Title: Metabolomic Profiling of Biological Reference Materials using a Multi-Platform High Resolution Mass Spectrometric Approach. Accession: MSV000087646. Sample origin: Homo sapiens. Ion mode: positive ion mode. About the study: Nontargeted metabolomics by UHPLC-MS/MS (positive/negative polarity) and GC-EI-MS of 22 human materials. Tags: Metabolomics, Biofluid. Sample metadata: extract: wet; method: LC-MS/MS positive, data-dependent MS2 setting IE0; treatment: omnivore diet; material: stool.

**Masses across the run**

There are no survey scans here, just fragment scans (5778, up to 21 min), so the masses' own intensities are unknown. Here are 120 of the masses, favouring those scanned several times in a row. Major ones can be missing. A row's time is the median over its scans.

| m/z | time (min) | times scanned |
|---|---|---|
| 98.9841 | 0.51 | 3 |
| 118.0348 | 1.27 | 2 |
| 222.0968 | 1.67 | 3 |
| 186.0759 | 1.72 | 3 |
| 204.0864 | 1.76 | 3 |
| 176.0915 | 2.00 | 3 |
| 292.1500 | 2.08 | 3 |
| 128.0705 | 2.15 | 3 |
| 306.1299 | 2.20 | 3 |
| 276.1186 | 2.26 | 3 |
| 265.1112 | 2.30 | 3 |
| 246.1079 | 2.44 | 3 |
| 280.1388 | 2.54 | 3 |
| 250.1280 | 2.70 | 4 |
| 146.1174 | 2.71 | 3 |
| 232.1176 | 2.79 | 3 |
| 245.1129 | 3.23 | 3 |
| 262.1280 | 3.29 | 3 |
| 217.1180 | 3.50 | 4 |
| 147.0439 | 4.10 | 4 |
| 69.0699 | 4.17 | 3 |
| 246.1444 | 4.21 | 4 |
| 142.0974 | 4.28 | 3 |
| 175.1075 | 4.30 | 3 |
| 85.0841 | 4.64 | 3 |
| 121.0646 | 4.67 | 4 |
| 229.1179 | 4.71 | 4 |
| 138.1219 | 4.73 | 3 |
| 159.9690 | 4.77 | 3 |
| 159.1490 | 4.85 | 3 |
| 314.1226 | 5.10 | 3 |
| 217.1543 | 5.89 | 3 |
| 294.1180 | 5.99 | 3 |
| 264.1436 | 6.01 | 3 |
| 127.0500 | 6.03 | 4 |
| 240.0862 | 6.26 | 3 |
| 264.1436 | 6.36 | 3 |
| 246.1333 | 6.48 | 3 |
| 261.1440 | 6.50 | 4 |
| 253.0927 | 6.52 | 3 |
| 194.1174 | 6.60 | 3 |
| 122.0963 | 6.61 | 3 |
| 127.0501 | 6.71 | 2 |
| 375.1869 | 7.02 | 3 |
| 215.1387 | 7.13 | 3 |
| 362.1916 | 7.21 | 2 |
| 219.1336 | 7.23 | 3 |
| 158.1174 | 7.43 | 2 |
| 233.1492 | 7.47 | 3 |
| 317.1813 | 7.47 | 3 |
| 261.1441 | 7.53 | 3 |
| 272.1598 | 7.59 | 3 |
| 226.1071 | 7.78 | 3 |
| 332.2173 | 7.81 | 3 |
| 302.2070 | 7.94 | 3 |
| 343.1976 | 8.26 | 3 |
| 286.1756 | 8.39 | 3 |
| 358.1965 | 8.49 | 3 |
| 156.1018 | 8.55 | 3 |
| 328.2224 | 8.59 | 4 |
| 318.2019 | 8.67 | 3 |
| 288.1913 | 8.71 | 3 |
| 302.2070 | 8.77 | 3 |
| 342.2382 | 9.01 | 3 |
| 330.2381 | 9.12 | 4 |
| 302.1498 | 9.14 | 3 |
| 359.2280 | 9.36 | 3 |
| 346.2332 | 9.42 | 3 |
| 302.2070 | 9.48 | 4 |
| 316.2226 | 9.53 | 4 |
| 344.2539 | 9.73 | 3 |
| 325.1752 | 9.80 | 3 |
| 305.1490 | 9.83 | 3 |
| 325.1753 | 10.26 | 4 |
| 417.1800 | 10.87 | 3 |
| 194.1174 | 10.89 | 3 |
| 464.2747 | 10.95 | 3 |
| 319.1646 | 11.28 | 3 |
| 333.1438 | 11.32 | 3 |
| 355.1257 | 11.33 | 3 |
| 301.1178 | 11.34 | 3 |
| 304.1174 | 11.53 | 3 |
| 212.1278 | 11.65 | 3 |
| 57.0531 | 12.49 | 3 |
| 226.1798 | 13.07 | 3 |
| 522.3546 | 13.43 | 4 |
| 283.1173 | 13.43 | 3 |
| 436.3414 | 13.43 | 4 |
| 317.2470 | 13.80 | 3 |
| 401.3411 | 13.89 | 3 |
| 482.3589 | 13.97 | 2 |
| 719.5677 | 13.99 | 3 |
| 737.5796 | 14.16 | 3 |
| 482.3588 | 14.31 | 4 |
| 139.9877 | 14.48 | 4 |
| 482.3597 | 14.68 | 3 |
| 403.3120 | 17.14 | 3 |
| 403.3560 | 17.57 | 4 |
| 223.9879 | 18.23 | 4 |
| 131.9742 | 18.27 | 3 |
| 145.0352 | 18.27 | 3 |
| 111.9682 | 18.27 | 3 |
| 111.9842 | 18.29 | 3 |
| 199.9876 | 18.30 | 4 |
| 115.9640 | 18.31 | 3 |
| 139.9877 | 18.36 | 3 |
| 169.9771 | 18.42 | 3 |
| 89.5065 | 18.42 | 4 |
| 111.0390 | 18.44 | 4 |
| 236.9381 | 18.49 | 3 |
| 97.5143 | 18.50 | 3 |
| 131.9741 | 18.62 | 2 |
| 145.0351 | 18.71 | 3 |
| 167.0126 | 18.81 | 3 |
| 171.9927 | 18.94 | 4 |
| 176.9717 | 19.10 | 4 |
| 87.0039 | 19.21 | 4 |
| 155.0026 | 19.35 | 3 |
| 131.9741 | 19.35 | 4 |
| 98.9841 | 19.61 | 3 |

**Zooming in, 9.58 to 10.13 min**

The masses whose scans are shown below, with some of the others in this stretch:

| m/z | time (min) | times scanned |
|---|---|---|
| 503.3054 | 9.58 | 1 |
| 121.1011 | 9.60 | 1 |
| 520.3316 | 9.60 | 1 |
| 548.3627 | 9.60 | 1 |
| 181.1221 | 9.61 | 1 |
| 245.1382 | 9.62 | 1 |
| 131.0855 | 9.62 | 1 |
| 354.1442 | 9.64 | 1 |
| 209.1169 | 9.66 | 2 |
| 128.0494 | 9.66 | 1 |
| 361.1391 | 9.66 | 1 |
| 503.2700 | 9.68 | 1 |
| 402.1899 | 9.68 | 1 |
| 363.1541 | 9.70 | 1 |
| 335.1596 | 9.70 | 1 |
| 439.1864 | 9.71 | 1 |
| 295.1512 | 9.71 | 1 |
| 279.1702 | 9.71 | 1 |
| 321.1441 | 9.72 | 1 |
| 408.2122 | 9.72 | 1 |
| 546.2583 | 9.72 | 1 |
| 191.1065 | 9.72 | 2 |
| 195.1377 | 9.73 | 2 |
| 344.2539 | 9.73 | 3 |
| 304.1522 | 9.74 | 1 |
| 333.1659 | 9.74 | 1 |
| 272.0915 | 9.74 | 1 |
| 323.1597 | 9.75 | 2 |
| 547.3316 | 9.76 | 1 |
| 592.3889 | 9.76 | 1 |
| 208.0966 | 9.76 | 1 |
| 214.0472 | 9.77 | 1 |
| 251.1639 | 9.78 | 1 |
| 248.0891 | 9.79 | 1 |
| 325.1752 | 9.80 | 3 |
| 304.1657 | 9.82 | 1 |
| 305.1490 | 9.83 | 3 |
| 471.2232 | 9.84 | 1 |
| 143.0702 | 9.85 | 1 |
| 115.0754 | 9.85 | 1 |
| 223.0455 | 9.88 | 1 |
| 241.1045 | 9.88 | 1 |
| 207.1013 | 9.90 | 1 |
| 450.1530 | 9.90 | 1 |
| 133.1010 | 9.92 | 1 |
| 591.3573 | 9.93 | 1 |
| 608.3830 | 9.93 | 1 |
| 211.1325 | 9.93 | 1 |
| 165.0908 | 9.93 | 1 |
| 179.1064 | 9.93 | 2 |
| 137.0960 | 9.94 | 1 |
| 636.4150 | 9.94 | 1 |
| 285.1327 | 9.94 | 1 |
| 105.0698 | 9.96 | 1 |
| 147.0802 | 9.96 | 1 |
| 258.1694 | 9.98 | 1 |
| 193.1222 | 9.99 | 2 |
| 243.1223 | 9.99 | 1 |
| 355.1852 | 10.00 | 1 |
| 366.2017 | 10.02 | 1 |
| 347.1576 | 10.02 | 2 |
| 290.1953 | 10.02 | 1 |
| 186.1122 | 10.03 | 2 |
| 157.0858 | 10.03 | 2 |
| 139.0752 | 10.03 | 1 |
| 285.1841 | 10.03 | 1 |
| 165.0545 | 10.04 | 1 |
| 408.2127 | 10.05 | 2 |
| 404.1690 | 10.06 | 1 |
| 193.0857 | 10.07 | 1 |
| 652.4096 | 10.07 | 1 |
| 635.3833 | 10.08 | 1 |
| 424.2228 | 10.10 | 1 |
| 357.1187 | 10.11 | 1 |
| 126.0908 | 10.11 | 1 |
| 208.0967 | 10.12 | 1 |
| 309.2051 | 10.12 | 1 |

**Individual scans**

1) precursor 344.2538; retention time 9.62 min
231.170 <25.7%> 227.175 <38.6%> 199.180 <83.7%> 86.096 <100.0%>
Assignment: Ion C17H34N3O4+, likely [M+H]+ of C17H33N3O4; structure open.
Assigned peaks: 231.170 C11H23N2O3+ loss of C6H11NO; 227.175 C12H23N2O2+ loss of C5H11NO2; 199.180 C11H23N2O+ loss of C6H11NO3; 86.096 C5H12N+
Structure candidates for C17H33N3O4 [M+H]+, most likely first: 18% Ile-Ile-Val, CCC(C)C(N)C(=O)NC(C(=O)NC(C(=O)O)C(C)C)C(C)CC; 7% Leu-Ile-Val, CCC(C)C(NC(=O)C(N)CC(C)C)C(=O)NC(C(=O)O)C(C)C; 7% Ile-Leu-Val, CCC(C)C(N)C(=O)NC(CC(C)C)C(=O)NC(C(=O)O)C(C)C; 5% Leu-Leu-Val, CC(C)CC(N)C(=O)NC(CC(C)C)C(=O)NC(C(=O)O)C(C)C; 63% none of these

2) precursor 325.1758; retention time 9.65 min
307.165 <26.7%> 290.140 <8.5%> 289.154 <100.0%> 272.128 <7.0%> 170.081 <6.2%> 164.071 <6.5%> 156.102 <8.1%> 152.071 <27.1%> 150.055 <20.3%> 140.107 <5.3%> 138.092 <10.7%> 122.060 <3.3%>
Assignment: Ion C16H25N2O5+, likely [M+H]+ of C16H24N2O5; structure open.
Assigned peaks: 307.165 C16H23N2O4+ loss of H2O; 289.154 C16H21N2O3+ loss of 2 H2O; 272.128 C16H18NO3+ loss of 2 H2O + NH3; 170.081 C8H12NO3+ loss of C8H13NO2; 164.071 C9H10NO2+ loss of C7H15NO3; 156.102 C8H14NO2+ loss of C8H11NO3; 152.071 C8H10NO2+ loss of C8H15NO3; 150.055 C8H8NO2+ loss of C8H17NO3; 140.107 C8H14NO+ loss of C8H11NO4; 138.092 C8H12NO+ loss of C8H13NO4

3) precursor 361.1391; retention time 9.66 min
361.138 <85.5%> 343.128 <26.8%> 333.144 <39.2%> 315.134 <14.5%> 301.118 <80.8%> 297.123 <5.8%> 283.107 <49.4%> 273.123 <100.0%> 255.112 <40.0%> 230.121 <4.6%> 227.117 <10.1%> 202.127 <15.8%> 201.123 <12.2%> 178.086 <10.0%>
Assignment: Ion C18H21N2O6+, likely [M+H]+ of C18H20N2O6; structure open.
Assigned peaks: 361.138 precursor; 343.128 C18H19N2O5+ loss of H2O; 333.144 C17H21N2O5+ loss of CO; 315.134 C17H19N2O4+ loss of CH2O2; 301.118 C16H17N2O4+ loss of C2H4O2; 297.123 C17H17N2O3+ loss of CH2O2 + H2O; 283.107 C16H15N2O3+ loss of C2H6O3; 273.123 C15H17N2O3+ loss of C3H4O3; 255.112 C15H15N2O2+ loss of C3H6O4; 227.117 C14H15N2O+ loss of C4H6O5; 178.086 C10H12NO2+ loss of C8H9NO4
Structure candidates for C18H20N2O6 [M+H]+, most likely first: 9% CC1=C(CCC(=O)O)C(=Cc2[nH]c(C=O)c(C)c2CCC(=O)O)NC1=O (in silico); 3% Cc1c(-c2[nH]c(C=O)c(CCC(=O)O)c2C)[nH]c(C=O)c1CCC(=O)O (in silico); 3% Cc1c(C=O)[nH]c(-c2[nH]c(C=O)c(C)c2CCC(=O)O)c1CCC(=O)O (in silico); 85% none of these

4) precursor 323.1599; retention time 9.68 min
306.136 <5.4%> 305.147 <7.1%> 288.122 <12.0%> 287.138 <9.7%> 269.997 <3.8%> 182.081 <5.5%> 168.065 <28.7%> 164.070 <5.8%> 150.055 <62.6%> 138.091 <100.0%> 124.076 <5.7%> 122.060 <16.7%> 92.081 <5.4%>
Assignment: Best ion formula, uncertain: C16H23N2O5+. This scan alone may not settle the call.
Assigned peaks: 288.122 C16H18NO4+ loss of H2O + NH3; 287.138 C16H19N2O3+ loss of 2 H2O; 182.081 C9H12NO3+ loss of C7H11NO2; 168.065 C8H10NO3+ loss of C8H13NO2; 164.070 C9H10NO2+ loss of C7H13NO3; 150.055 C8H8NO2+ loss of C8H15NO3; 138.091 C8H12NO+ loss of C8H11NO4; 124.076 C7H10NO+ loss of C9H13NO4; 122.060 C7H8NO+

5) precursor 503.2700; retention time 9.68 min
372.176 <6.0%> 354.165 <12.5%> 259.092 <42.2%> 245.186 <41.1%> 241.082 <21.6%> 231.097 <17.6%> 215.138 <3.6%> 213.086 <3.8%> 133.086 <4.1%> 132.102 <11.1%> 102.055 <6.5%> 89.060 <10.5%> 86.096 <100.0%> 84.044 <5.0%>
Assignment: Ion C22H39N4O9+, likely [M+H]+ of C22H38N4O9; structure open.
Assigned peaks: 372.176 C16H26N3O7+ loss of C6H13NO2; 354.165 C16H24N3O6+ loss of C6H15NO3; 259.092 C10H15N2O6+; 245.186 C12H25N2O3+; 241.082 C10H13N2O5+; 231.097 C9H15N2O5+; 133.086 C6H13O3+; 132.102 C6H14NO2+; 102.055 C4H8NO2+; 89.060 C4H9O2+; 86.096 C5H12N+; 84.044 C4H6NO+

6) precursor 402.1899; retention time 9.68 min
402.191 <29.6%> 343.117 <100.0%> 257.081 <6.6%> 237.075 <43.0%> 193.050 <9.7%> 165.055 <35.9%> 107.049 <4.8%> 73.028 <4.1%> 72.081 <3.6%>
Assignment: Best ion formula, uncertain: C22H28NO6+.
Assigned peaks: 402.191 precursor; 343.117 C19H19O6+ loss of C3H9N; 257.081 C15H13O4+ loss of C7H15NO2; 237.075 C12H13O5+ loss of C10H15NO; 193.050 C10H9O4+; 165.055 C9H9O3+; 107.049 C7H7O+; 73.028 C3H5O2+

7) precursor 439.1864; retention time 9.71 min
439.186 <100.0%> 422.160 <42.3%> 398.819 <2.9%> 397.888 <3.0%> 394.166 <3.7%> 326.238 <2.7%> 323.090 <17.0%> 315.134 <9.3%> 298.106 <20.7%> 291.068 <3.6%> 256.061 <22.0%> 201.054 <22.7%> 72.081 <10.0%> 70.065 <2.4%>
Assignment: Ion C24H27N2O6+, likely [M+H]+ of C24H26N2O6; structure open.
Assigned peaks: 439.186 precursor; 422.160 C24H24NO6+ loss of NH3; 323.090 C19H15O5+ loss of C5H12N2O; 315.134 C17H19N2O4+ loss of C7H8O2; 298.106 C17H16NO4+ loss of C7H11NO2; 256.061 C14H10NO4+ loss of C10H17NO2; 201.054 C12H9O3+; 72.081 C4H10N+; 70.065 C4H8N+

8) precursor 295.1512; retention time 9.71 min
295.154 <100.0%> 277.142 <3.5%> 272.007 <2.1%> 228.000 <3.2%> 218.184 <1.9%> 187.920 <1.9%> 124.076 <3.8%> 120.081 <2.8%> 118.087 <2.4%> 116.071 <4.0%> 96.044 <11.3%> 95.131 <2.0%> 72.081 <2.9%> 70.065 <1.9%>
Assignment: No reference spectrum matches. Formula: undetermined. Mass differences fit H2O to 277.142. Small ions: 124.076 C7H10NO+, 120.081 C8H10N+, 118.087 C5H12NO2+, 116.071 C5H10NO2+, 96.044 C5H6NO+, 72.081 C4H10N+, 70.065 C4H8N+. Possible markers: 120.081 (phenylalanine immonium), 70.065 (proline immonium).

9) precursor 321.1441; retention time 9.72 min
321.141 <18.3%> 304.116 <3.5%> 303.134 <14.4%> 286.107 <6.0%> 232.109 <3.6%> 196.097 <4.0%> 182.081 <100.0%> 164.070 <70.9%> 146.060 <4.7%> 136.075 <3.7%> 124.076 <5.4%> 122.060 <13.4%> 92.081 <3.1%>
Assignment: Ion formula C16H21N2O5+; adduct and structure open.
Assigned peaks: 321.141 precursor; 303.134 C16H19N2O4+ loss of H2O; 286.107 C16H16NO4+ loss of H2O + NH3; 196.097 C10H14NO3+ loss of C6H7NO2; 182.081 C9H12NO3+ loss of C7H9NO2; 164.070 C9H10NO2+ loss of C7H11NO3; 146.060 C9H8NO+ loss of C7H13NO4; 124.076 C7H10NO+ loss of C9H11NO4; 122.060 C7H8NO+ loss of C9H13NO4

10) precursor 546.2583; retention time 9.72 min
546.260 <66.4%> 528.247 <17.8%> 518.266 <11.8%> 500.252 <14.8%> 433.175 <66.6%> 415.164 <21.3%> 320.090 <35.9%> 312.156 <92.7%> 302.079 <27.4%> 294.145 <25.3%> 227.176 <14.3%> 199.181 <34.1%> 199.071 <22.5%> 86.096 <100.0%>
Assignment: Best ion formula, uncertain: C23H40N5O8S+.
Assigned peaks: 546.260 precursor; 528.247 C23H38N5O7S+ loss of H2O; 500.252 C22H38N5O6S+ loss of CH2O2; 433.175 C17H29N4O7S+ loss of C6H11NO; 415.164 C17H27N4O6S+ loss of C6H13NO2; 320.090 C11H18N3O6S+; 312.156 C14H22N3O5+; 294.145 C14H20N3O4+; 227.176 C12H23N2O2+; 199.181 C11H23N2O+; 199.071 C8H11N2O4+; 86.096 C5H12N+

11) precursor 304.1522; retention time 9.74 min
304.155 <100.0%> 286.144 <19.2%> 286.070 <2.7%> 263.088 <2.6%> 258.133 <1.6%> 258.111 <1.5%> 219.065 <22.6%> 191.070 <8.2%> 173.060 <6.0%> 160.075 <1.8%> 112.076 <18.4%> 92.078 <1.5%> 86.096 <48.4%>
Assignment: Ion C17H22NO4+, likely [M+H]+ of C17H21NO4; structure open.
Assigned peaks: 304.155 precursor; 286.144 C17H20NO3+ loss of H2O; 219.065 C12H11O4+ loss of C5H11N; 191.070 C11H11O3+ loss of C6H11NO; 173.060 C11H9O2+ loss of C6H13NO2; 112.076 C6H10NO+ loss of C11H12O3; 86.096 C5H12N+

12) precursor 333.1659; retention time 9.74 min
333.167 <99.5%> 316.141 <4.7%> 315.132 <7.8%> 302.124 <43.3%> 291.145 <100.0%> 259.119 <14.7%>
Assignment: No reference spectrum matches. Tentative formulas, best first: C15H29N2O2S2+, score 0.67. If right, neutral C15H28N2O2S2, [M+H]+. If C15H29N2O2S2+: fragments: 316.141 C15H26NO2S2+, 302.124 C14H24NO2S2+, 291.145 C14H27O2S2+, 259.119 C13H23OS2+. Mass differences fit CH5N to 302.124.

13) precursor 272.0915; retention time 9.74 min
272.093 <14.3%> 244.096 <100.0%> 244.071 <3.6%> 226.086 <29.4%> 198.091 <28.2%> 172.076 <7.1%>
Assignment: Ion formula C15H14NO4+; adduct and structure open. Class: Carboxylic acids and derivatives.
Assigned peaks: 272.093 precursor; 244.096 C14H14NO3+ loss of CO; 226.086 C14H12NO2+ loss of CH2O2; 198.091 C13H12NO+ loss of C2H2O3; 172.076 C11H10NO+ loss of C4H4O3
Structure candidates for C15H13NO4 [M+H]+, most likely first: 12% O=Cc1ccc2n1C(Cc1ccc(O)cc1)C(=O)OC2; 88% none of these

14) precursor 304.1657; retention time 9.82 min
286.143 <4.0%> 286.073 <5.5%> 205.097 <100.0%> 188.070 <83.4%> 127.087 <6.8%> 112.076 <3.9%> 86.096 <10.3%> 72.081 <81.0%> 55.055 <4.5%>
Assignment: Tentative: Val-trp (C16H21N3O3, [M+H]+), CC(C)C(N)C(=O)NC(Cc1c[nH]c2ccccc12)C(=O)O, or a close isomer.
Assigned peaks: 205.097 C11H13N2O2+ loss of C5H9NO; 188.070 C11H10NO2+ loss of C5H12N2O; 127.087 C6H11N2O+ loss of C10H11NO2; 86.096 C5H12N+; 72.081 C4H10N+; 55.055 C4H7+

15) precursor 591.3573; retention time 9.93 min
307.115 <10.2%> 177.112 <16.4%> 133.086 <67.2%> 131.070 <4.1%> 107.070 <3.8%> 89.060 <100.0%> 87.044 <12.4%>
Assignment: [M+H]+ of HO-PEG13-OH (C26H54O14); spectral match. OCCOCCOCCOCCOCCOCCOCCOCCOCCOCCOCCOCCOCCO.
Assigned peaks: 177.112 C8H17O4+ from *CCOCCOCCOCCO; 133.086 C6H13O3+ from *CCOCCOCCO; 131.070 C6H11O3+; 89.060 C4H9O2+ from *CCOCCO; 87.044 C4H7O2+

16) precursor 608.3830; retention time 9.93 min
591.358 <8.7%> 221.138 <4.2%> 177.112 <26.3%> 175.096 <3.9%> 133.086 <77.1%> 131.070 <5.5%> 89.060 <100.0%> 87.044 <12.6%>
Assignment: Appears at about the same time as scan 15, and the two masses fit one molecule, C26H54O14, as [M+H]+ there and [M+NH4]+ here. C26H54O14, [M+NH4]+: HO-PEG13-OH or an isomer (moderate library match). C(COCCOCCOCCOCCOCCOCCOCCO)OCCOCCOCCOCCOCCO.
Assigned peaks: 221.138 C10H21O5+; 177.112 C8H17O4+; 133.086 C6H13O3+; 89.060 C4H9O2+; 87.044 C4H7O2+

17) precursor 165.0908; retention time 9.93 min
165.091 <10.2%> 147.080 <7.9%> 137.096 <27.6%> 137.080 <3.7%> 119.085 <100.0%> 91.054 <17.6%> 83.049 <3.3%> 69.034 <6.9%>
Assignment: Ion formula C10H13O2+; adduct and structure open.
Assigned peaks: 165.091 precursor; 147.080 C10H11O+ loss of H2O; 137.096 C9H13O+ loss of CO; 119.085 C9H11+ loss of CH2O2; 91.054 C7H7+ loss of C3H6O2; 69.034 C4H5O+ loss of C6H8O

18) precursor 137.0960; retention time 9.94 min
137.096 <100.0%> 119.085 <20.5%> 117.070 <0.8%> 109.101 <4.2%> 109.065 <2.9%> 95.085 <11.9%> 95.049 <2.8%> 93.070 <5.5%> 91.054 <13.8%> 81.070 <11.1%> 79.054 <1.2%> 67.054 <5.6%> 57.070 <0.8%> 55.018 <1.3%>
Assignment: Ion formula C9H13O+; adduct and structure open.
Assigned peaks: 137.096 precursor; 119.085 C9H11+ loss of H2O; 109.101 C8H13+ loss of CO; 109.065 C7H9O+ loss of C2H4; 95.085 C7H11+ loss of C2H2O; 95.049 C6H7O+ loss of C3H6; 93.070 C7H9+ loss of C2H4O; 91.054 C7H7+ loss of C2H6O; 81.070 C6H9+ loss of C3H4O; 79.054 C6H7+ loss of C3H6O; 67.054 C5H7+ loss of C4H6O; 55.018 C3H3O+ loss of C6H10

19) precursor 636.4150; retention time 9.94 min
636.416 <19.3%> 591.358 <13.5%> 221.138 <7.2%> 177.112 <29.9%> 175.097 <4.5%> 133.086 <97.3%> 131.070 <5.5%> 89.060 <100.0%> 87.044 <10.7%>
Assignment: Ion C28H62NO14+, likely [M+NH4]+ of C28H58O14; structure open. Class: Organooxygen compounds.
Assigned peaks: 636.416 precursor; 591.358 C26H55O14+ loss of C2H7N; 221.138 C10H21O5+; 177.112 C8H17O4+; 175.097 C8H15O4+; 133.086 C6H13O3+; 131.070 C6H11O3+; 89.060 C4H9O2+; 87.044 C4H7O2+
Structure candidates for C28H58O14 [M+NH4]+, most likely first: 19% CCOCCOCCOCCOCCOCCOCCOCCOCCOCCOCCOCCOCCOCCO; 13% OCCOCCOCCOCCOCCOCCOCCCCOCCOCCOCCOCCOCCOCCO (in silico); 68% none of these

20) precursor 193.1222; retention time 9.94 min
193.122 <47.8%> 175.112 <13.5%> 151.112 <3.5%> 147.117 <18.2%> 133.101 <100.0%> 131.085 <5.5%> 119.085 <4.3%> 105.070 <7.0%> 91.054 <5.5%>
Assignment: Ion formula C12H17O2+; adduct and structure open.
Assigned peaks: 193.122 precursor; 175.112 C12H15O+ loss of H2O; 147.117 C11H15+ loss of CH2O2; 133.101 C10H13+ loss of C2H4O2; 131.085 C10H11+ loss of C2H6O2; 119.085 C9H11+ loss of C3H6O2; 105.070 C8H9+ loss of C4H8O2; 91.054 C7H7+ loss of C5H10O2

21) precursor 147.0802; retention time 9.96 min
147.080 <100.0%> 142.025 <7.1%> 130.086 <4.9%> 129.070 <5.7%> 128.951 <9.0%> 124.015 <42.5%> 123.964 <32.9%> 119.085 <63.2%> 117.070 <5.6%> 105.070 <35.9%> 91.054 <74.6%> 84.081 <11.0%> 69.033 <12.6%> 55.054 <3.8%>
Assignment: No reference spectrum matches. Formula: undetermined. Mass differences fit CO to 119.085, C2H2O to 105.070, C6H6 to 69.033. Small ions: 129.070 C10H9+, 119.085 C9H11+, 117.070 C9H9+, 105.070 C8H9+, 91.054 C7H7+, 84.081 C5H10N+, 69.033 C4H5O+, 55.054 C4H7+. Possible markers: 91.054 (benzyl or tropylium).

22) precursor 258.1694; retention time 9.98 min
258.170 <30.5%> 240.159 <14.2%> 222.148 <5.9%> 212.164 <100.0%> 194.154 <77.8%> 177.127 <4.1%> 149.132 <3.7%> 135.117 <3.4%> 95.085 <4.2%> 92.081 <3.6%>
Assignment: Ion formula C13H24NO4+; adduct and structure open. Class: Carboxylic acids and derivatives.
Assigned peaks: 258.170 precursor; 240.159 C13H22NO3+ loss of H2O; 222.148 C13H20NO2+ loss of 2 H2O; 212.164 C12H22NO2+ loss of CH2O2; 194.154 C12H20NO+ loss of CH2O2 + H2O; 177.127 C12H17O+; 95.085 C7H11+ loss of C6H13NO4

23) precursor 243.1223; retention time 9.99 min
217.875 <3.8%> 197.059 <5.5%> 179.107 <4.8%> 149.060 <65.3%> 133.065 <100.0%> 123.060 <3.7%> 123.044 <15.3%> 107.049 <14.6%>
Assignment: Ion C12H19O5+, likely [M+H]+ of C12H18O5; structure open.
Assigned peaks: 179.107 C11H15O2+ loss of CH2O2 + H2O; 149.060 C9H9O2+; 133.065 C9H9O+; 123.044 C7H7O2+ loss of C5H12O3; 107.049 C7H7O+ loss of C5H12O4
Structure candidates for C12H18O5 [M+H]+, most likely first: 12% OCC(O)COCC(O)COc1ccccc1 (in silico); 88% none of these

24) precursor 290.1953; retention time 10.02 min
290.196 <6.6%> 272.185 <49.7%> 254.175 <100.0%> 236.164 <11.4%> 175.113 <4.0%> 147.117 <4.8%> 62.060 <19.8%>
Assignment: Ion C14H28NO5+, likely [M+H]+ of C14H27NO5; structure open.
Assigned peaks: 290.196 precursor; 272.185 C14H26NO4+ loss of H2O; 254.175 C14H24NO3+ loss of 2 H2O; 236.164 C14H22NO2+ loss of 3 H2O; 147.117 C11H15+; 62.060 C2H8NO+

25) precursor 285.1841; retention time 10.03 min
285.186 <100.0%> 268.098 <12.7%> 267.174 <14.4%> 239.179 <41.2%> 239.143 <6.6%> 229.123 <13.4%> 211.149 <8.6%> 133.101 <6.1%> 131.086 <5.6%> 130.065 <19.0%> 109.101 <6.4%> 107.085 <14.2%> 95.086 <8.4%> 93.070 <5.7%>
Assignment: Ion formula C19H25O2+; adduct and structure open.
Assigned peaks: 285.186 precursor; 267.174 C19H23O+ loss of H2O; 239.179 C18H23+ loss of CH2O2; 239.143 C17H19O+ loss of C2H6O; 229.123 C15H17O2+ loss of C4H8; 211.149 C16H19+ loss of C3H6O2; 133.101 C10H13+ loss of C9H12O2; 131.086 C10H11+ loss of C9H14O2; 109.101 C8H13+ loss of C11H12O2; 107.085 C8H11+ loss of C11H14O2; 95.086 C7H11+ loss of C12H14O2; 93.070 C7H9+ loss of C12H16O2

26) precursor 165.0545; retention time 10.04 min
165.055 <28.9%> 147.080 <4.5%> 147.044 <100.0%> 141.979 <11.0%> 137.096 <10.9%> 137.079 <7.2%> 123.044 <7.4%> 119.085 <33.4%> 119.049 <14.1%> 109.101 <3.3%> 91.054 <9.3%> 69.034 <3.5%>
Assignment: Ion formula C9H9O3+; adduct and structure open. Class: Cinnamic acids and derivatives.
Assigned peaks: 165.055 precursor; 147.044 C9H7O2+ loss of H2O; 123.044 C7H7O2+ loss of C2H2O; 119.049 C8H7O+ loss of CH2O2; 91.054 C7H7+ loss of C2H2O3

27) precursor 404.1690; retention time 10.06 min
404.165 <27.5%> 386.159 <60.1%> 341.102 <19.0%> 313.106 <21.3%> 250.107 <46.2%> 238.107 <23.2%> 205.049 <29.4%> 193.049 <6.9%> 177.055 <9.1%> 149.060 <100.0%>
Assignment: Ion formula C21H26NO7+; adduct and structure open.
Assigned peaks: 404.165 precursor; 386.159 C21H24NO6+ loss of H2O; 341.102 C19H17O6+; 313.106 C18H17O5+ loss of C3H9NO2; 250.107 C13H16NO4+ loss of C8H10O3; 238.107 C12H16NO4+ loss of C9H10O3; 205.049 C11H9O4+ loss of C10H17NO3; 193.049 C10H9O4+; 177.055 C10H9O3+; 149.060 C9H9O2+

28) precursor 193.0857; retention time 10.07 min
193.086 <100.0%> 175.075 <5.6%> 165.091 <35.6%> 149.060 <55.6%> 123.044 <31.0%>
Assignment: Ion formula C11H13O3+; adduct and structure open.
Assigned peaks: 193.086 precursor; 175.075 C11H11O2+ loss of H2O; 165.091 C10H13O2+ loss of CO; 149.060 C9H9O2+ loss of C2H4O; 123.044 C7H7O2+ loss of C4H6O

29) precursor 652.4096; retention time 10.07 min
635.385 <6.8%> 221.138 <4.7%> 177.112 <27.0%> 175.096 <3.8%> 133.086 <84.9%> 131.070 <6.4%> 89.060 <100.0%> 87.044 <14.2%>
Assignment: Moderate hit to HO-PEG14-OH, OCCOCCOCCOCCOCCOCCOCCOCCOCCOCCOCCOCCOCCOCCO; C28H58O15 as [M+NH4]+. The formula is firmer than the structure.
Assigned peaks: 635.385 C28H59O15+ loss of NH3; 221.138 C10H21O5+; 177.112 C8H17O4+; 175.096 C8H15O4+; 133.086 C6H13O3+; 131.070 C6H11O3+; 89.060 C4H9O2+; 87.044 C4H7O2+

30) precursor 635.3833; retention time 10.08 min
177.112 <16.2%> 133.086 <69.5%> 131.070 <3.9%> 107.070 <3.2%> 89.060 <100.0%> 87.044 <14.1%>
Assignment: Appears at about the same time as scan 29, and the two masses fit one molecule, C28H58O15, as [M+NH4]+ there and [M+H]+ here. Likely HO-PEG14-OH, OCCOCCOCCOCCOCCOCCOCCOCCOCCOCCOCCOCCOCCOCCO (C28H58O15, [M+H]+). Class: Organooxygen compounds.
Assigned peaks: 177.112 C8H17O4+ from *CCOCCOCCOCCO; 133.086 C6H13O3+ from *CCOCCOCCO; 89.060 C4H9O2+ from *CCOCCO; 87.044 C4H7O2+
Structure candidates for C28H58O15 [M+H]+, most likely first: 83% HO-PEG14-OH, OCCOCCOCCOCCOCCOCCOCCOCCOCCOCCOCCOCCOCCOCCO; 17% none of these

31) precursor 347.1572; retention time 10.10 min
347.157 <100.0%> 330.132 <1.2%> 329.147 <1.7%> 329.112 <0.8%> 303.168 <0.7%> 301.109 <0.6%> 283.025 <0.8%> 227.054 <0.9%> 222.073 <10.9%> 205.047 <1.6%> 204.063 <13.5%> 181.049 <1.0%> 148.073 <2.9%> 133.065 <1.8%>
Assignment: Ion C16H24N2NaO5+, likely [M+Na]+ of C16H24N2O5; structure open.
Assigned peaks: 347.157 precursor; 330.132 C16H21NNaO5+ loss of NH3; 329.147 C16H22N2NaO4+ loss of H2O; 303.168 C15H24N2NaO3+ loss of CO2; 222.073 C9H13NNaO4+ loss of C7H11NO; 205.047 C9H10NaO4+ loss of C7H14N2O; 204.063 C9H11NNaO3+ loss of C7H13NO2; 181.049 C9H9O4+ loss of C7H15N2NaO; 148.073 C7H11NNaO+ loss of C9H13NO4; 133.065 C9H9O+

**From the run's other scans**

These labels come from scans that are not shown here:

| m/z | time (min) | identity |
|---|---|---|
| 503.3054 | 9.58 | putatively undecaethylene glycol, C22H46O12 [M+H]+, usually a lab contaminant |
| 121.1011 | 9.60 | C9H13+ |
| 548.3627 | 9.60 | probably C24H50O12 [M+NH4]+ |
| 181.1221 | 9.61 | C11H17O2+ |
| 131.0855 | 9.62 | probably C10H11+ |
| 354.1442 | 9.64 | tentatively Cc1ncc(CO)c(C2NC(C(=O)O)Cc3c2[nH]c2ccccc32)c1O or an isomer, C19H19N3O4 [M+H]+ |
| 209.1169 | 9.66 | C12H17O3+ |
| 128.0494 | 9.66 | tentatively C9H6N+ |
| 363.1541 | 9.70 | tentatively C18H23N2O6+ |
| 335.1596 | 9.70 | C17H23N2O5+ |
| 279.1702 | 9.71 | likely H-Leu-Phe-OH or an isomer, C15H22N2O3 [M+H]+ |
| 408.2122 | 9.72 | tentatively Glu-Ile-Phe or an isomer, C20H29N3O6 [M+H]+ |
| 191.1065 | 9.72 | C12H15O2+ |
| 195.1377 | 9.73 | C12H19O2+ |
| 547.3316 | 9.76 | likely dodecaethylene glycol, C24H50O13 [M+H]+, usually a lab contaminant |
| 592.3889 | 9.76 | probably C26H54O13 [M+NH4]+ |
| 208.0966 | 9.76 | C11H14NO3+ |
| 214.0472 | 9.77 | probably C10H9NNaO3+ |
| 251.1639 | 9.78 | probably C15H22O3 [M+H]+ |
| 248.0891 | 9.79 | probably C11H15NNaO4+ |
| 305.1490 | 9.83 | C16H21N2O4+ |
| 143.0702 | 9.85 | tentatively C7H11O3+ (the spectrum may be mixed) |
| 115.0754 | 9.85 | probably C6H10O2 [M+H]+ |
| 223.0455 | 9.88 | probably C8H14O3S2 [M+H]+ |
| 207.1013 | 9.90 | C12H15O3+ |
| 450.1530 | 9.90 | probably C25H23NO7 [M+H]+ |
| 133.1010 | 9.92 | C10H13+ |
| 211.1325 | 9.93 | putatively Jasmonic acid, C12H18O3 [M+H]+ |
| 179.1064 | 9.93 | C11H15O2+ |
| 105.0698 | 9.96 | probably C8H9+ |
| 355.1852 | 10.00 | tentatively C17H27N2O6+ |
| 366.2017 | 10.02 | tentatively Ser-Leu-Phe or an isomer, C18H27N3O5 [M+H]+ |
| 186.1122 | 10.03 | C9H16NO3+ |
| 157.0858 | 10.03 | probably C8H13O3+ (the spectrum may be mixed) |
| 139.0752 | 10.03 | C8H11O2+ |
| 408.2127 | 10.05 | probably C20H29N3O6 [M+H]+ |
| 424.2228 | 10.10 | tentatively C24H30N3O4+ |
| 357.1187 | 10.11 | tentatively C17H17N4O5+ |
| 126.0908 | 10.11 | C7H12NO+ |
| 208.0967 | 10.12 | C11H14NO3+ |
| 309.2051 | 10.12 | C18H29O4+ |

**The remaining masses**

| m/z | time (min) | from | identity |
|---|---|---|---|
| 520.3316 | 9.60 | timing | probably [M+NH4]+ of the molecule that gives 503.3054 (putatively undecaethylene glycol), usually a lab contaminant |
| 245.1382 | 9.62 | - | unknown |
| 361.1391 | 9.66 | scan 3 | probably C18H20N2O6 [M+H]+ |
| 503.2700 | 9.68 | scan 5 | probably C22H38N4O9 [M+H]+ |
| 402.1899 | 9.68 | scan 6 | tentatively C22H28NO6+ |
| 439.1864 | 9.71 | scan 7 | probably C24H26N2O6 [M+H]+ |
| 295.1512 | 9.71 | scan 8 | unknown |
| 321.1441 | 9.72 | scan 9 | C16H21N2O5+ |
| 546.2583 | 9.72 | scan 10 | tentatively C23H40N5O8S+ |
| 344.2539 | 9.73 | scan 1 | probably C17H33N3O4 [M+H]+ |
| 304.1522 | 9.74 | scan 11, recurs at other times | probably C17H21NO4 [M+H]+ (perhaps background, or a peak's tail) |
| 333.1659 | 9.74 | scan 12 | unknown |
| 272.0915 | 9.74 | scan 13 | C15H14NO4+ |
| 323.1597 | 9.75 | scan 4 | tentatively C16H23N2O5+ |
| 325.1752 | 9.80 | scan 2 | probably C16H24N2O5 [M+H]+ |
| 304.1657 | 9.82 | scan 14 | tentatively Val-trp or an isomer, C16H21N3O3 [M+H]+ |
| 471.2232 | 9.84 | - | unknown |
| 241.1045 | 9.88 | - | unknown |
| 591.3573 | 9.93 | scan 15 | putatively HO-PEG13-OH, C26H54O14 [M+H]+, usually a lab contaminant |
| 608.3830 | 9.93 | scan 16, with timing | probably [M+NH4]+ of the molecule that gives 591.3573 (putatively HO-PEG13-OH), usually a lab contaminant |
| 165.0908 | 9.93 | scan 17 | C10H13O2+ |
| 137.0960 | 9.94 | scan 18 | C9H13O+ |
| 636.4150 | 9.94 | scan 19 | probably C28H58O14 [M+NH4]+ |
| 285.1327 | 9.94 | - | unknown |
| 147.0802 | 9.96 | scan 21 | unknown |
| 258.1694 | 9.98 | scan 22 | C13H24NO4+ |
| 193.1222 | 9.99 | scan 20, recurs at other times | C12H17O2+ (perhaps background, or a peak's tail) |
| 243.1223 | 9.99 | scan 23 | probably C12H18O5 [M+H]+ |
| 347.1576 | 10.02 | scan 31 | probably C16H24N2O5 [M+Na]+ |
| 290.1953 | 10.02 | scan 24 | probably C14H27NO5 [M+H]+ |
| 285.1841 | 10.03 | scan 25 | C19H25O2+ |
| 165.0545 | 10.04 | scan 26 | C9H9O3+ |
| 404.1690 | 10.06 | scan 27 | C21H26NO7+ |
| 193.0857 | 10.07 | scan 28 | C11H13O3+ |
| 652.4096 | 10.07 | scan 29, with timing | probably [M+NH4]+ of the molecule that gives 635.3833 (likely HO-PEG14-OH), usually a lab contaminant |
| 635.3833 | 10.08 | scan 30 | likely HO-PEG14-OH, C28H58O15 [M+H]+, usually a lab contaminant |

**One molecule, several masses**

- At 9.58 min, 2 masses probably come from one molecule, putatively undecaethylene glycol (C22H46O12), usually a lab contaminant: 503.3054 [M+H]+ and 520.3316 [M+NH4]+.
- At 9.93 min, 2 masses probably come from one molecule, putatively HO-PEG13-OH (C26H54O14), usually a lab contaminant: 591.3573 [M+H]+ and 608.3830 [M+NH4]+.
- At 10.08 min, 2 masses probably come from one molecule, likely HO-PEG14-OH (C28H58O15), usually a lab contaminant: 635.3833 [M+H]+ and 652.4096 [M+NH4]+.